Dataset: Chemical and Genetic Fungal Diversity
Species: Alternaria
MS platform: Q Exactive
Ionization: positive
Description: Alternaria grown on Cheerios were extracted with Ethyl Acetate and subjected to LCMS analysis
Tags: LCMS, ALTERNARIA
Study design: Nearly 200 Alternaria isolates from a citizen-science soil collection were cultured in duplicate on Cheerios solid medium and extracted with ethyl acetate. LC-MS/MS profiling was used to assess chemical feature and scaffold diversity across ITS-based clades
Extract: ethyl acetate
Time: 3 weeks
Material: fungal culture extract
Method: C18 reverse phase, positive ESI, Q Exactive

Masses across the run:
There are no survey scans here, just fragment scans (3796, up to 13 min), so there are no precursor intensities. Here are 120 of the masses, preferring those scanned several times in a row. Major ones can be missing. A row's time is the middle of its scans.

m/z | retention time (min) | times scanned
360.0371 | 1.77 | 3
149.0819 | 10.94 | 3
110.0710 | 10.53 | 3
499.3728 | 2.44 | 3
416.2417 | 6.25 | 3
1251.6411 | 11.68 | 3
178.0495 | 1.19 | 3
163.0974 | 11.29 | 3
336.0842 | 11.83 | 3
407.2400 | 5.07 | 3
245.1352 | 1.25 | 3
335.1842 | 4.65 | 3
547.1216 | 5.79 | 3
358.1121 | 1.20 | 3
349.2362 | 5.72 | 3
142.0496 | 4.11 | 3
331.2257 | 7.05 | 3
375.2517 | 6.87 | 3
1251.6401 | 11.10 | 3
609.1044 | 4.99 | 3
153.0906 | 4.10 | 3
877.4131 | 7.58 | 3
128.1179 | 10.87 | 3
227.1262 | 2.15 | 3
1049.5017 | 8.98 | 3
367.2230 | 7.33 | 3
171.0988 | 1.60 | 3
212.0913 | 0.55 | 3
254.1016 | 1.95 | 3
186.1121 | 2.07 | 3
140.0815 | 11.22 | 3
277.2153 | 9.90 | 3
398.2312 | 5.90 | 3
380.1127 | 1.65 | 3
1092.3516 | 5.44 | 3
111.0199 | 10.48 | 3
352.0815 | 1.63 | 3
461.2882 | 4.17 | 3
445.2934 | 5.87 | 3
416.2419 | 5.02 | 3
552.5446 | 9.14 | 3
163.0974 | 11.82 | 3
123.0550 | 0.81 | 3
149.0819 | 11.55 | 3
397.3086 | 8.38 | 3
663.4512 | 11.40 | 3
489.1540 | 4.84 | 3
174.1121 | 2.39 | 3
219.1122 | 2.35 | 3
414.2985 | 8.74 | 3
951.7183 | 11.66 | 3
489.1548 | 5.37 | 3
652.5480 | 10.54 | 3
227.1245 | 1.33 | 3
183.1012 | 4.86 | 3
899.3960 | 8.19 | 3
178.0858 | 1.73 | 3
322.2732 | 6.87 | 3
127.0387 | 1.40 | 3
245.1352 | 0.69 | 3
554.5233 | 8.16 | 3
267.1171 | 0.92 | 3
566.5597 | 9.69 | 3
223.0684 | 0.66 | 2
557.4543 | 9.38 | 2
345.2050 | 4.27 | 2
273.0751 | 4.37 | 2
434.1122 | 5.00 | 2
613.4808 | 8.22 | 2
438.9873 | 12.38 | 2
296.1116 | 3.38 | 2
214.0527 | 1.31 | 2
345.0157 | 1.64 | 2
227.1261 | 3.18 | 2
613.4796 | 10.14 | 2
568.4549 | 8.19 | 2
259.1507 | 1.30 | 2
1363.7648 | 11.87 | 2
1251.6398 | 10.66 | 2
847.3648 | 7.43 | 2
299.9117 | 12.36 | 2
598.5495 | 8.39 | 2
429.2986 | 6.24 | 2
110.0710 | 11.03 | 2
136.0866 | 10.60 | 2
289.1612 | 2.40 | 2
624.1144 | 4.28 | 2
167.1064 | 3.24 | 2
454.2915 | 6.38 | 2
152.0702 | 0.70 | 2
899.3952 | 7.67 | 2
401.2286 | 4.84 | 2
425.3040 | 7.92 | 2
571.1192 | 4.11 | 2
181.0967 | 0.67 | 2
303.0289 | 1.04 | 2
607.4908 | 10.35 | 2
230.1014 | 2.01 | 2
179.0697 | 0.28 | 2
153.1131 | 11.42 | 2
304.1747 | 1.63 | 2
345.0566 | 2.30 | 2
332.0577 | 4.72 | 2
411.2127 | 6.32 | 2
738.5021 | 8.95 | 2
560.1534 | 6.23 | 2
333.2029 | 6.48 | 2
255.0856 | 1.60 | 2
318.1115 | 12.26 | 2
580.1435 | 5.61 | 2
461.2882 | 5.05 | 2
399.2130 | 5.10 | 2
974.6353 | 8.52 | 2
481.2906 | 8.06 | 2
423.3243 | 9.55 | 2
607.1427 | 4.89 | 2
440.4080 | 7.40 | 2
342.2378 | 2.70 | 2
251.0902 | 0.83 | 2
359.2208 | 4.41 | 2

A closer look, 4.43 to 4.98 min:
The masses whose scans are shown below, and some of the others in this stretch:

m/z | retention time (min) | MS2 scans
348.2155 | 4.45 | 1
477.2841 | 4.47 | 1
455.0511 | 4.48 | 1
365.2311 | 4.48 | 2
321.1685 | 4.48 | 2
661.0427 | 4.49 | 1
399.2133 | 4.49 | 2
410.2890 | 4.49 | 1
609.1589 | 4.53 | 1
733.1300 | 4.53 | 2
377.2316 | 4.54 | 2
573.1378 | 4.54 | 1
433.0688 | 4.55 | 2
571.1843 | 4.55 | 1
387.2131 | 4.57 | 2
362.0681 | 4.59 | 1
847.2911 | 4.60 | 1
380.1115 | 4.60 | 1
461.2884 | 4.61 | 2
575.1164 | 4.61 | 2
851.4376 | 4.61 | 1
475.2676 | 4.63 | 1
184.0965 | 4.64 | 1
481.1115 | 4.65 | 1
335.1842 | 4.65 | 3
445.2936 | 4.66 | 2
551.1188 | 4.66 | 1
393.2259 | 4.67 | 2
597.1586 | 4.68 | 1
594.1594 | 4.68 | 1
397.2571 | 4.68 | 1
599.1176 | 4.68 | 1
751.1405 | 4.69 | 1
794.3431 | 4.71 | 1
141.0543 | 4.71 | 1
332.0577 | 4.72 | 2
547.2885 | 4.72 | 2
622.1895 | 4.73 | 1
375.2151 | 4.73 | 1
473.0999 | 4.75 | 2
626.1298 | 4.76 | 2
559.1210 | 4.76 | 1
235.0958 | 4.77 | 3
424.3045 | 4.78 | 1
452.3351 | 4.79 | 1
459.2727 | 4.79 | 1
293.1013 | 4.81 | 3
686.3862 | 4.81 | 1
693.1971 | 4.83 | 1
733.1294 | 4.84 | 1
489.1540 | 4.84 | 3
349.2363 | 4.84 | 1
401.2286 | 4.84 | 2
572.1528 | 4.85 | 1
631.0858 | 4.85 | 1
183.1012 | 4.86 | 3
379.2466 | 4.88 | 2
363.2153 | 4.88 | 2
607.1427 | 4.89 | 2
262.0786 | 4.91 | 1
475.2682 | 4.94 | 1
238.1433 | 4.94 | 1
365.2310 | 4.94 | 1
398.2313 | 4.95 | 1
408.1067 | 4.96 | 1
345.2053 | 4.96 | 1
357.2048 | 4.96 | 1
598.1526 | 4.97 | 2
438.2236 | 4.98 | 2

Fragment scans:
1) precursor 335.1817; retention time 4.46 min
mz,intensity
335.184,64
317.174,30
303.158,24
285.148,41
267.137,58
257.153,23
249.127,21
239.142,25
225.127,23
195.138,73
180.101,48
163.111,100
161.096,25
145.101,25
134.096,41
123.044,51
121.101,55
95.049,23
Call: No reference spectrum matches. Formula: undetermined. Small ions: 163.111 C11H15O+, 145.101 C11H13+, 134.096 C9H12N+, 123.044 C7H7O2+, 121.101 C9H13+, 95.049 C6H7O+.

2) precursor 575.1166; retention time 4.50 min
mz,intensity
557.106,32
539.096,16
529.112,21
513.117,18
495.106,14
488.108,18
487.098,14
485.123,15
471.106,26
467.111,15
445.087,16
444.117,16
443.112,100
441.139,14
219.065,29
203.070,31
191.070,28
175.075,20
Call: Likely formula C30H22O12 ([M+H]+, ion C30H23O12+). Confidence 0.93.
Candidates for C30H22O12 [M+H]+, with the chance of each: COc1cc(O)c2c(c1)C1=C(C3=C4c5cc(OC)cc(O)c5C(=O)OC4(C)C=C(O)C3=O)C(=O)C(O)=CC1(C)OC2=O: 7% | Cc1cc(O)c2c(c1O)C(=O)C1=C(C2=O)C(=O)C2C(O)C1C1C(O)CC(=O)C3=C(O)c4c(O)cc(C)c(O)c4C(=O)C321: 5% | something else: 88%
Fragment ions: m/z 557.106 C30H21O11+ loss of H2O | m/z 539.096 C30H19O10+ loss of 2 H2O | m/z 529.112 C29H21O10+ loss of CH2O2 | m/z 513.117 C29H21O9+ loss of CH2O3 | m/z 495.106 C29H19O8+ loss of CH4O4 | m/z 488.108 C27H20O9+• | m/z 485.123 C28H21O8+ loss of C2H2O4 | m/z 471.106 C27H19O8+ loss of C3H4O4 | m/z 467.111 C28H19O7+ loss of C2H4O5 | m/z 443.112 C26H19O7+ loss of C4H4O5 | m/z 219.065 C12H11O4+ | m/z 203.070 C12H11O3+ | m/z 191.070 C11H11O3+ | m/z 175.075 C11H11O2+

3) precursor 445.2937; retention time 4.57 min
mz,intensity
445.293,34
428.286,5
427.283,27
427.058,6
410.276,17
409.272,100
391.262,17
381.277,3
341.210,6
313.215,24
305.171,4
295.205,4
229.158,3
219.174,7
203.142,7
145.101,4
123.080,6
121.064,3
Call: The ion is C27H41O5+. Confidence 1.00.
Fragment ions: m/z 445.293 precursor | m/z 427.283 C27H39O4+ loss of H2O | m/z 409.272 C27H37O3+ loss of 2 H2O | m/z 391.262 C27H35O2+ loss of 3 H2O | m/z 341.210 C22H29O3+ loss of C5H12O2 | m/z 313.215 C21H29O2+ loss of C6H12O3 | m/z 219.174 C15H23O+ | m/z 203.142 C14H19O+ | m/z 123.080 C8H11O+

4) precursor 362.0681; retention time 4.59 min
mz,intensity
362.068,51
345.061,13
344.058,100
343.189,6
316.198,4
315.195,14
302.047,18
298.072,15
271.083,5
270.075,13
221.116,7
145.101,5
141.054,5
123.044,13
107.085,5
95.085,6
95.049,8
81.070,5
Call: Likely formula C17H15NO6S ([M+H]+, ion C17H16NO6S+). Confidence 0.93.
Fragment ions: m/z 362.068 precursor | m/z 344.058 C17H14NO5S+ loss of H2O | m/z 302.047 C15H12NO4S+ loss of C2H4O2 | m/z 270.075 C15H12NO4+ loss of C2H4O2S | m/z 145.101 C11H13+ | m/z 141.054 C7H9O3+ | m/z 123.044 C7H7O2+ | m/z 107.085 C8H11+ | m/z 95.085 C7H11+ | m/z 95.049 C6H7O+ | m/z 81.070 C6H9+

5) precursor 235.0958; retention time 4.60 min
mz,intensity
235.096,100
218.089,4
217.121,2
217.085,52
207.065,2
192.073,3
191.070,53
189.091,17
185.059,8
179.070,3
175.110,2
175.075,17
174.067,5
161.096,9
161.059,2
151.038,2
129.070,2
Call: Likely formula C13H14O4 ([M+H]+, ion C13H15O4+). Confidence 0.83.
Fragment ions: m/z 235.096 precursor | m/z 217.085 C13H13O3+ loss of H2O | m/z 207.065 C11H11O4+ loss of C2H4 | m/z 191.070 C11H11O3+ loss of C2H4O | m/z 189.091 C12H13O2+ loss of CH2O2 | m/z 185.059 C12H9O2+ | m/z 179.070 C10H11O3+ loss of C3H4O | m/z 175.075 C11H11O2+ loss of C2H4O2 | m/z 161.096 C11H13O+ loss of C2H2O3

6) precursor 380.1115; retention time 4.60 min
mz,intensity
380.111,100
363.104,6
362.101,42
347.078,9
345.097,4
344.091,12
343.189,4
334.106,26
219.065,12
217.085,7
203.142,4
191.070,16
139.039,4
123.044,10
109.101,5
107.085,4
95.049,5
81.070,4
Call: Tentative composition C21H18NO6+. Confidence 0.90.
Fragment ions: m/z 380.111 precursor | m/z 362.101 C21H16NO5+ loss of H2O | m/z 347.078 C20H13NO5+• | m/z 344.091 C21H14NO4+ loss of 2 H2O | m/z 334.106 C20H16NO4+ loss of CH2O2 | m/z 219.065 C12H11O4+ loss of C9H7NO2 | m/z 217.085 C13H13O3+ loss of C8H5NO3 | m/z 191.070 C11H11O3+ loss of C10H7NO3 | m/z 139.039 C7H7O3+ | m/z 123.044 C7H7O2+ | m/z 107.085 C8H11+ | m/z 95.049 C6H7O+ | m/z 81.070 C6H9+

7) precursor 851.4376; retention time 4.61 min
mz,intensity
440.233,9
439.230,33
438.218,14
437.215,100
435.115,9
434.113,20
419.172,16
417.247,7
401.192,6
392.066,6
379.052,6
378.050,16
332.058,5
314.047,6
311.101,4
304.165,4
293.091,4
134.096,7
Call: [2M+Na]+ of C22H30N4O4; a weak lead is Tentoxin, CC(C)CC1NC(=O)C(C)N(C)C(=O)CNC(=O)C(=Cc2ccccc2)N(C)C1=O or something close to it. Another ion of the same compound would help confirm this. Confidence 0.58.
Fragment ions: m/z 314.047 C8H8N7O7+ | m/z 134.096 C9H12N+

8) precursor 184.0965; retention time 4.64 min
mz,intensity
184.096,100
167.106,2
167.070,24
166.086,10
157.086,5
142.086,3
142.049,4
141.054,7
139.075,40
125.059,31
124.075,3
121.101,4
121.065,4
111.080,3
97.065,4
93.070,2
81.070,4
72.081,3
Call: Likely formula C9H13NO3 ([M+H]+, ion C9H14NO3+). Confidence 0.91.
Candidates for C9H13NO3 [M+H]+, with the chance of each: 3-Aipta, CC(=O)C1=C(O)C(C(C)C)NC1=O: 15% | something else: 85%
Fragment ions: m/z 184.096 precursor | m/z 167.070 C9H11O3+ loss of NH3 | m/z 166.086 C9H12NO2+ loss of H2O | m/z 157.086 C8H13O3+ loss of HCN | m/z 142.086 C7H12NO2+ loss of C2H2O | m/z 142.049 C6H8NO3+ loss of C3H6 | m/z 141.054 C7H9O3+ loss of C2H5N | m/z 139.075 C8H11O2+ loss of CH3NO | m/z 125.059 C7H9O2+ loss of C2H5NO | m/z 124.075 C7H10NO+ loss of C2H4O2 | m/z 121.065 C8H9O+ loss of CH5NO2 | m/z 111.080 C7H11O+ loss of C2H3NO2 | m/z 97.065 C6H9O+ loss of C3H5NO2 | m/z 93.070 C7H9+ loss of C2H5NO3 | m/z 81.070 C6H9+ loss of C3H5NO3 | m/z 72.081 C4H10N+ loss of C5H4O3

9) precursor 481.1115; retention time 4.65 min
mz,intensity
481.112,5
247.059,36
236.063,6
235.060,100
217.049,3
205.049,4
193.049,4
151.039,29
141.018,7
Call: The ion is C25H21O10+. Confidence 0.98.
Fragment ions: m/z 481.112 precursor | m/z 247.059 C13H11O5+ | m/z 235.060 C12H11O5+ | m/z 205.049 C11H9O4+ | m/z 151.039 C8H7O3+ | m/z 141.018 C6H5O4+

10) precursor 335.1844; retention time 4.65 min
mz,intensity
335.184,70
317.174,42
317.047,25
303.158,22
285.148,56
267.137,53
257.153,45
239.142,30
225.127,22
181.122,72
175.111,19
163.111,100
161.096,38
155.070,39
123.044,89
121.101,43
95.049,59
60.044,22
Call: The ion is C19H27O5+. Confidence 1.00.
Fragment ions: m/z 335.184 precursor | m/z 317.174 C19H25O4+ loss of H2O | m/z 303.158 C18H23O4+ loss of CH4O | m/z 285.148 C18H21O3+ | m/z 267.137 C18H19O2+ | m/z 257.153 C17H21O2+ loss of C2H6O3 | m/z 239.142 C17H19O+ | m/z 225.127 C16H17O+ | m/z 181.122 C11H17O2+ loss of C8H10O3 | m/z 175.111 C12H15O+ loss of C7H12O4 | m/z 163.111 C11H15O+ loss of C8H12O4 | m/z 161.096 C11H13O+ loss of C8H14O4 | m/z 155.070 C8H11O3+ loss of C11H16O2 | m/z 123.044 C7H7O2+ | m/z 121.101 C9H13+ | m/z 95.049 C6H7O+

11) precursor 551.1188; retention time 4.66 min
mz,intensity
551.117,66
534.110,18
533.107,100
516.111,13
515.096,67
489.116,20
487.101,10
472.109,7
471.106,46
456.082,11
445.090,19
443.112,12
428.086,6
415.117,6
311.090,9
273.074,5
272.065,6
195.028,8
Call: Likely formula C28H22O12 ([M+H]+, ion C28H23O12+). Confidence 0.90.
Fragment ions: m/z 551.117 precursor | m/z 533.107 C28H21O11+ loss of H2O | m/z 515.096 C28H19O10+ loss of 2 H2O | m/z 489.116 C27H21O9+ loss of CH2O3 | m/z 487.101 C27H19O9+ loss of CH2O2 + H2O | m/z 471.106 C27H19O8+ loss of CH4O4 | m/z 456.082 C26H16O8+• | m/z 445.090 C25H17O8+ loss of C3H6O4 | m/z 443.112 C26H19O7+ loss of C2H4O5 | m/z 415.117 C25H19O6+ loss of C3H4O6 | m/z 311.090 C18H15O5+ | m/z 273.074 C15H13O5+ | m/z 195.028 C9H7O5+

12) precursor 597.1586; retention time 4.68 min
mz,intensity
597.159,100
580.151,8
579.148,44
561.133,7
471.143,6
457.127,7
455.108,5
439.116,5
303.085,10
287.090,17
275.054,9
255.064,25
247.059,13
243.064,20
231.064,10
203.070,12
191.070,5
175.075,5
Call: The ion is C30H29O13+. Confidence 0.93.
Fragment ions: m/z 597.159 precursor | m/z 579.148 C30H27O12+ loss of H2O | m/z 471.143 C28H23O7+ loss of C2H6O6 | m/z 457.127 C27H21O7+ loss of C3H8O6 | m/z 439.116 C27H19O6+ | m/z 303.085 C16H15O6+ | m/z 287.090 C16H15O5+ | m/z 275.054 C14H11O6+ | m/z 255.064 C15H11O4+ | m/z 247.059 C13H11O5+ | m/z 243.064 C14H11O4+ | m/z 231.064 C13H11O4+ | m/z 203.070 C12H11O3+ | m/z 191.070 C11H11O3+ | m/z 175.075 C11H11O2+

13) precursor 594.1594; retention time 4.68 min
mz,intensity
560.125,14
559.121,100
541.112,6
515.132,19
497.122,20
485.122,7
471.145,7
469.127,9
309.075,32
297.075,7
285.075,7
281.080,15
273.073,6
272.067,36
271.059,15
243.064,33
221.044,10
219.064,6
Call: Likely formula C30H24O12 ([M+NH4]+, ion C30H28NO12+). Confidence 0.97.
Candidates for C30H24O12 [M+NH4]+, with the chance of each: COc1cc(O)c2c(c1)C1=C(c3c(O)c(O)cc(C)c3-c3cc(OC)cc(O)c3C(=O)O)C(=O)C(O)=CC1(C)OC2=O: 20% | COc1cc(O)c2c(c1)C1=CC(=O)C3(O)Oc4c(O)cc(C)c(-c5cc(OC)cc(O)c5C(=O)O)c4C3C1(C)OC2=O (in silico): 3% | something else: 77%
Fragment ions: m/z 559.121 C30H23O11+ loss of H2O + NH3 | m/z 541.112 C30H21O10+ loss of 2 H2O + NH3 | m/z 515.132 C29H23O9+ loss of CH5NO3 | m/z 497.122 C29H21O8+ | m/z 485.122 C28H21O8+ loss of C2H7NO4 | m/z 469.127 C28H21O7+ loss of C2H7NO5 | m/z 309.075 C18H13O5+ | m/z 297.075 C17H13O5+ | m/z 285.075 C16H13O5+ | m/z 281.080 C17H13O4+ | m/z 272.067 C15H12O5+• | m/z 271.059 C15H11O5+ | m/z 243.064 C14H11O4+ | m/z 221.044 C11H9O5+ | m/z 219.064 C12H11O4+

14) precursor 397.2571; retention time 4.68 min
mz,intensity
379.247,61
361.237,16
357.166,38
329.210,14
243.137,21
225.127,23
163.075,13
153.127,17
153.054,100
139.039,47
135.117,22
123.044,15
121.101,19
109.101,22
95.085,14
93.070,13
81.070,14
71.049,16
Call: The ion is C22H37O6+. Confidence 0.97.
Fragment ions: m/z 379.247 C22H35O5+ loss of H2O | m/z 361.237 C22H33O4+ loss of 2 H2O | m/z 329.210 C21H29O3+ | m/z 163.075 C10H11O2+ | m/z 153.127 C10H17O+ | m/z 153.054 C8H9O3+ | m/z 139.039 C7H7O3+ | m/z 135.117 C10H15+ | m/z 123.044 C7H7O2+ | m/z 121.101 C9H13+ | m/z 109.101 C8H13+ | m/z 95.085 C7H11+ | m/z 93.070 C7H9+ | m/z 81.070 C6H9+ | m/z 71.049 C4H7O+

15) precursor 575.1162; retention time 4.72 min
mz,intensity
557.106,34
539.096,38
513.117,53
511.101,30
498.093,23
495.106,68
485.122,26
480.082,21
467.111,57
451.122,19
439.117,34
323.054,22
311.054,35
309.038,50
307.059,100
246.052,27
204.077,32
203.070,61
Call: Likely formula C30H22O12 ([M+H]+, ion C30H23O12+). Confidence 0.95.
Fragment ions: m/z 557.106 C30H21O11+ loss of H2O | m/z 539.096 C30H19O10+ loss of 2 H2O | m/z 513.117 C29H21O9+ loss of CH2O3 | m/z 511.101 C29H19O9+ loss of CH2O2 + H2O | m/z 498.093 C28H18O9+• | m/z 495.106 C29H19O8+ loss of CH4O4 | m/z 485.122 C28H21O8+ loss of C2H2O4 | m/z 480.082 C28H16O8+• | m/z 467.111 C28H19O7+ loss of C2H4O5 | m/z 439.117 C27H19O6+ loss of C3H4O6 | m/z 323.054 C18H11O6+ | m/z 311.054 C17H11O6+ | m/z 309.038 C17H9O6+ | m/z 307.059 C18H11O5+ | m/z 246.052 C13H10O5+• | m/z 204.077 C12H12O3+• | m/z 203.070 C12H11O3+

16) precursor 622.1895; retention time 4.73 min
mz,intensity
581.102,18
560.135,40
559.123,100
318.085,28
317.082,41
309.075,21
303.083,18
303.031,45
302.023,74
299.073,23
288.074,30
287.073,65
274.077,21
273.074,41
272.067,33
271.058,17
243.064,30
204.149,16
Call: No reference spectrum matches. Formula: undetermined.

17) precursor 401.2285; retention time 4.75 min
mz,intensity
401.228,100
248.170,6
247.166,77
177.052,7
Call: Likely formula C22H34O5 ([M+Na]+, ion C22H34NaO5+). Confidence 1.00. Class: Prenol lipids.
Candidates for C22H34O5 [M+Na]+, with the chance of each: Tricycloalternarene 7b, COC1CCC2=C(CC3C(C(C)CCC(O)C(C)(C)O)=CCC3(C)O2)C1=O: 9% | Tricycloalternarene 7a, COC1CCC(=O)C2=C1OC1(C)CC=C(C(C)CCC(O)C(C)(C)O)C1C2: 7% | something else: 84%
Fragment ions: m/z 401.228 precursor | m/z 247.166 C14H24NaO2+ loss of C8H10O3 | m/z 177.052 C8H10NaO3+

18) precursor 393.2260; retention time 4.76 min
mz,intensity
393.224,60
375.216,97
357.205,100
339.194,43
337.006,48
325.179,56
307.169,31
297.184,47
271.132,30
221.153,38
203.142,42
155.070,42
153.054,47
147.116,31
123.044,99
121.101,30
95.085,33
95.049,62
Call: The ion is C22H33O6+. Confidence 1.00. Class: Prenol lipids.
Fragment ions: m/z 393.224 precursor | m/z 375.216 C22H31O5+ loss of H2O | m/z 357.205 C22H29O4+ loss of 2 H2O | m/z 339.194 C22H27O3+ loss of 3 H2O | m/z 325.179 C21H25O3+ | m/z 307.169 C21H23O2+ | m/z 297.184 C20H25O2+ | m/z 221.153 C14H21O2+ loss of C8H12O4 | m/z 203.142 C14H19O+ loss of C8H14O5 | m/z 155.070 C8H11O3+ | m/z 153.054 C8H9O3+ | m/z 147.116 C11H15+ | m/z 123.044 C7H7O2+ | m/z 121.101 C9H13+ | m/z 95.085 C7H11+ | m/z 95.049 C6H7O+

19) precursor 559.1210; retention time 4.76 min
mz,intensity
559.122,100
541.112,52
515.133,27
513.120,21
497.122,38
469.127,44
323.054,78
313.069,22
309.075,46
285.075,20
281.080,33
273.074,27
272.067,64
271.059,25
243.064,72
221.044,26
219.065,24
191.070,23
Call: Likely formula C30H22O11 ([M+H]+, ion C30H23O11+). Confidence 0.94.
Fragment ions: m/z 559.122 precursor | m/z 541.112 C30H21O10+ loss of H2O | m/z 515.133 C29H23O9+ loss of CO2 | m/z 497.122 C29H21O8+ loss of CH2O3 | m/z 469.127 C28H21O7+ loss of C2H2O4 | m/z 323.054 C18H11O6+ | m/z 313.069 C17H13O6+ | m/z 309.075 C18H13O5+ | m/z 285.075 C16H13O5+ | m/z 281.080 C17H13O4+ | m/z 273.074 C15H13O5+ | m/z 272.067 C15H12O5+• | m/z 271.059 C15H11O5+ | m/z 243.064 C14H11O4+ | m/z 221.044 C11H9O5+ | m/z 219.065 C12H11O4+ | m/z 191.070 C11H11O3+

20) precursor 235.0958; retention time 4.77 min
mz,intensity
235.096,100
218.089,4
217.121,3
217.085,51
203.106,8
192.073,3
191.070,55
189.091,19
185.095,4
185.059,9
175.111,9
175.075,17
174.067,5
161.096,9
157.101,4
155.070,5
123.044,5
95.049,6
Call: Likely formula C13H14O4 ([M+H]+, ion C13H15O4+). Confidence 0.82.
Fragment ions: m/z 235.096 precursor | m/z 217.085 C13H13O3+ loss of H2O | m/z 191.070 C11H11O3+ loss of C2H4O | m/z 189.091 C12H13O2+ loss of CH2O2 | m/z 185.059 C12H9O2+ | m/z 175.075 C11H11O2+ loss of C2H4O2 | m/z 161.096 C11H13O+ loss of C2H2O3 | m/z 157.101 C12H13+ loss of CH2O4 | m/z 155.070 C8H11O3+ loss of C5H4O | m/z 123.044 C7H7O2+ loss of C6H8O2 | m/z 95.049 C6H7O+ loss of C7H8O3

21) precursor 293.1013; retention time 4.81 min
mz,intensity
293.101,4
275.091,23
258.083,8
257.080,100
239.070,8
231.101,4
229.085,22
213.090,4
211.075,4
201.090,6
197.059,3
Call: [M+H]+ of Altenuene (C15H16O6); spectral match. O=C1OC2(C)CC(O)C(O)C=C2c2cc(OC)cc(O)c21. Belongs to Organoheterocyclic compounds / Benzopyrans.
Fragment ions: m/z 293.101 precursor | m/z 275.091 C15H15O5+ loss of H2O | m/z 257.080 C15H13O4+ loss of 2 H2O | m/z 239.070 C15H11O3+ loss of 3 H2O | m/z 231.101 C14H15O3+ loss of CH2O3 | m/z 229.085 C14H13O3+ loss of CH2O2 + H2O | m/z 213.090 C14H13O2+ loss of CH4O4 | m/z 211.075 C14H11O2+ | m/z 201.090 C13H13O2+ loss of C2H4O4 | m/z 197.059 C13H9O2+

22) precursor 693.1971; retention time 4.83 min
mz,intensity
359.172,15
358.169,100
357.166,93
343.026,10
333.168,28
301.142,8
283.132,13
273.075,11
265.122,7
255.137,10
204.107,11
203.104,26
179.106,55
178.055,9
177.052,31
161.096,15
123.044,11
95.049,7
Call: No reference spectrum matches. Formula: undetermined. Small ions: 123.044 C7H7O2+, 95.049 C6H7O+.

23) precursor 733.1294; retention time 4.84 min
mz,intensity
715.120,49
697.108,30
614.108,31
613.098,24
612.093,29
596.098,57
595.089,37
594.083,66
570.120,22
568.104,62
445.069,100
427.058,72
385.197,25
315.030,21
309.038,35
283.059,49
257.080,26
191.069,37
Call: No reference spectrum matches. Formula candidates: C26H29N4O21+ 0.29. Neutral losses: H2O to 715.120, 2 H2O to 697.108.

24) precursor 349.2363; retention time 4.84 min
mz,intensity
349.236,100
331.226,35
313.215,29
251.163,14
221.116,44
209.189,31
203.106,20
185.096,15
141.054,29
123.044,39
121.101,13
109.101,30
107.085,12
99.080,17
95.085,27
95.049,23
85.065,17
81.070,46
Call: The ion is C21H33O4+. Confidence 1.00. Class: Prenol lipids.
Fragment ions: m/z 349.236 precursor | m/z 331.226 C21H31O3+ loss of H2O | m/z 313.215 C21H29O2+ loss of 2 H2O | m/z 251.163 C15H23O3+ loss of C6H10O | m/z 221.116 C13H17O3+ loss of C8H16O | m/z 209.189 C14H25O+ loss of C7H8O3 | m/z 203.106 C13H15O2+ loss of C8H18O2 | m/z 185.096 C13H13O+ | m/z 141.054 C7H9O3+ | m/z 123.044 C7H7O2+ | m/z 121.101 C9H13+ | m/z 109.101 C8H13+ | m/z 107.085 C8H11+ | m/z 99.080 C6H11O+ | m/z 95.085 C7H11+ | m/z 95.049 C6H7O+ | m/z 85.065 C5H9O+ | m/z 81.070 C6H9+

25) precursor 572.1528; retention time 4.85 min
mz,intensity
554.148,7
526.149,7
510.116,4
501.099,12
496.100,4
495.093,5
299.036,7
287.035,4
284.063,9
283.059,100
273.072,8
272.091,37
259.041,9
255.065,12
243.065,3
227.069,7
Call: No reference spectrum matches. Formula candidates: C23H30N3O12S+ 0.17.

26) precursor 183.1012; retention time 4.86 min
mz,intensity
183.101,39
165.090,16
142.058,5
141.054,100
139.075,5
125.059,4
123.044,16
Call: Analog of 2-Methyl-5-(prop-1-en-2-yl)cyclohex-3-enone (C=C(C)C1C=CC(C)C(=O)C1); mass difference +31.9898, +O2. Likely C10H14O3, observed as [M+H]+. Most simply two more oxygens, position undetermined. The scaffold is a hypothesis.
Fragment ions: m/z 183.101 precursor | m/z 165.090 C10H13O2+ loss of H2O | m/z 141.054 C7H9O3+ loss of C3H6 | m/z 139.075 C8H11O2+ loss of C2H4O | m/z 125.059 C7H9O2+ loss of C3H6O | m/z 123.044 C7H7O2+ loss of C3H8O

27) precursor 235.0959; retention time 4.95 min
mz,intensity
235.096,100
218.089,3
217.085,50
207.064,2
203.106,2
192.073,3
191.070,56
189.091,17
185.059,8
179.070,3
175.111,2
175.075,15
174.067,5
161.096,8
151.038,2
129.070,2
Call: Likely formula C13H14O4 ([M+H]+, ion C13H15O4+). Confidence 0.83.
Fragment ions: m/z 235.096 precursor | m/z 217.085 C13H13O3+ loss of H2O | m/z 207.064 C11H11O4+ loss of C2H4 | m/z 191.070 C11H11O3+ loss of C2H4O | m/z 189.091 C12H13O2+ loss of CH2O2 | m/z 185.059 C12H9O2+ | m/z 179.070 C10H11O3+ loss of C3H4O | m/z 175.075 C11H11O2+ loss of C2H4O2 | m/z 161.096 C11H13O+ loss of C2H2O3

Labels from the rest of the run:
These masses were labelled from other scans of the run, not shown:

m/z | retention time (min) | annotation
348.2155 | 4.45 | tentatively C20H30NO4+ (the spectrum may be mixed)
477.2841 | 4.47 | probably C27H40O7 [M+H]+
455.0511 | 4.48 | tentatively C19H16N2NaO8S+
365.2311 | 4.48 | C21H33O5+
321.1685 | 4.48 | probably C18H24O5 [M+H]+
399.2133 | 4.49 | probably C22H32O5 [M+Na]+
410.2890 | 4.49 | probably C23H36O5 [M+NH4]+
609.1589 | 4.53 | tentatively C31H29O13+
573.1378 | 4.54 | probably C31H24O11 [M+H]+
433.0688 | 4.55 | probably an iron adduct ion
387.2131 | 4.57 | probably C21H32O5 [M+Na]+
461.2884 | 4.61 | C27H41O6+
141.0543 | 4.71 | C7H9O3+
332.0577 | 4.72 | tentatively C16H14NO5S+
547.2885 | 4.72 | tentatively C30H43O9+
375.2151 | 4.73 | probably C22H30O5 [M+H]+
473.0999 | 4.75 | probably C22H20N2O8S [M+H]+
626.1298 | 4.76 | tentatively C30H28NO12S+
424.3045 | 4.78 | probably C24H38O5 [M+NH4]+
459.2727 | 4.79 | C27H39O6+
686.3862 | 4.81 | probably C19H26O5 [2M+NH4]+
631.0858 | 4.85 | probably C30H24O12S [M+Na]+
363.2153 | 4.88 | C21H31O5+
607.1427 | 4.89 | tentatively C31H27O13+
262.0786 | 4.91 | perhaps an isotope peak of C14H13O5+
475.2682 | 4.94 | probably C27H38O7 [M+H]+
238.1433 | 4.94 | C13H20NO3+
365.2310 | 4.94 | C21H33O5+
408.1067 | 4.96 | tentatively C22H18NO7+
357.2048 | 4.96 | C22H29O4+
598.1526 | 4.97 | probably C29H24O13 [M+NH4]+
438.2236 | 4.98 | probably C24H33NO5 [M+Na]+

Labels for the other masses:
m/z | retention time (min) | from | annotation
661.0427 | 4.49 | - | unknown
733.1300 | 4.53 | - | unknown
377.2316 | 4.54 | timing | probably [M+H]+ of the molecule that gives 399.2133 (C22H32O5)
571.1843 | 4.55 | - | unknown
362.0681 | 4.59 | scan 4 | probably C17H15NO6S [M+H]+
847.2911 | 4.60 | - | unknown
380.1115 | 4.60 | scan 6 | tentatively C21H18NO6+
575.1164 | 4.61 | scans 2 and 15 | probably C30H22O12 [M+H]+
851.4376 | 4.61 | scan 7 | tentatively Tentoxin or an isomer, C22H30N4O4 [2M+Na]+
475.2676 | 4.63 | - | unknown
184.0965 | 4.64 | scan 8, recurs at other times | probably C9H13NO3 [M+H]+ (perhaps background, or a peak's tail)
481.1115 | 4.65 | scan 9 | C25H21O10+
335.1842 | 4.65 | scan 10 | C19H27O5+
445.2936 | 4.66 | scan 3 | C27H41O5+
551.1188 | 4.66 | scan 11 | probably C28H22O12 [M+H]+
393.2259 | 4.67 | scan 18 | C22H33O6+
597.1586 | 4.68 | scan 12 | C30H29O13+
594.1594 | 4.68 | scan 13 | probably C30H24O12 [M+NH4]+
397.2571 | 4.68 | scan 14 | C22H37O6+
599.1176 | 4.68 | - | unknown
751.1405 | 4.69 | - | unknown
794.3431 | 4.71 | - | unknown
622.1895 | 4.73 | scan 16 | unknown
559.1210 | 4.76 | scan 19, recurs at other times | probably C30H22O11 [M+H]+ (perhaps background, or a peak's tail)
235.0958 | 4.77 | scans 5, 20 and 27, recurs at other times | probably C13H14O4 [M+H]+ (perhaps background, or a peak's tail)
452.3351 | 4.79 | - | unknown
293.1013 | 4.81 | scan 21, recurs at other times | putatively Altenuene, C15H16O6 [M+H]+ (perhaps background, or a peak's tail)
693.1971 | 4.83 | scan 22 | unknown
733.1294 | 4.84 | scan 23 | unknown
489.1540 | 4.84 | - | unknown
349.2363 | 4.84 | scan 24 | C21H33O4+
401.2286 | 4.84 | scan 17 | probably C22H34O5 [M+Na]+
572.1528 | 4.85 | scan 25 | unknown
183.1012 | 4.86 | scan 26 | probably C10H14O3 [M+H]+
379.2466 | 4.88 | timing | probably [M+H]+ of the molecule that gives 401.2286 (C22H34O5)
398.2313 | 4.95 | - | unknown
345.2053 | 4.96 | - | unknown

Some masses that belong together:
- At 4.49 min, 2 masses probably come from one molecule, C22H32O5: 399.2133 [M+Na]+ and 377.2316 [M+H]+.
- At 4.84 min, 2 masses probably come from one molecule, C22H34O5: 401.2286 [M+Na]+ and 379.2466 [M+H]+.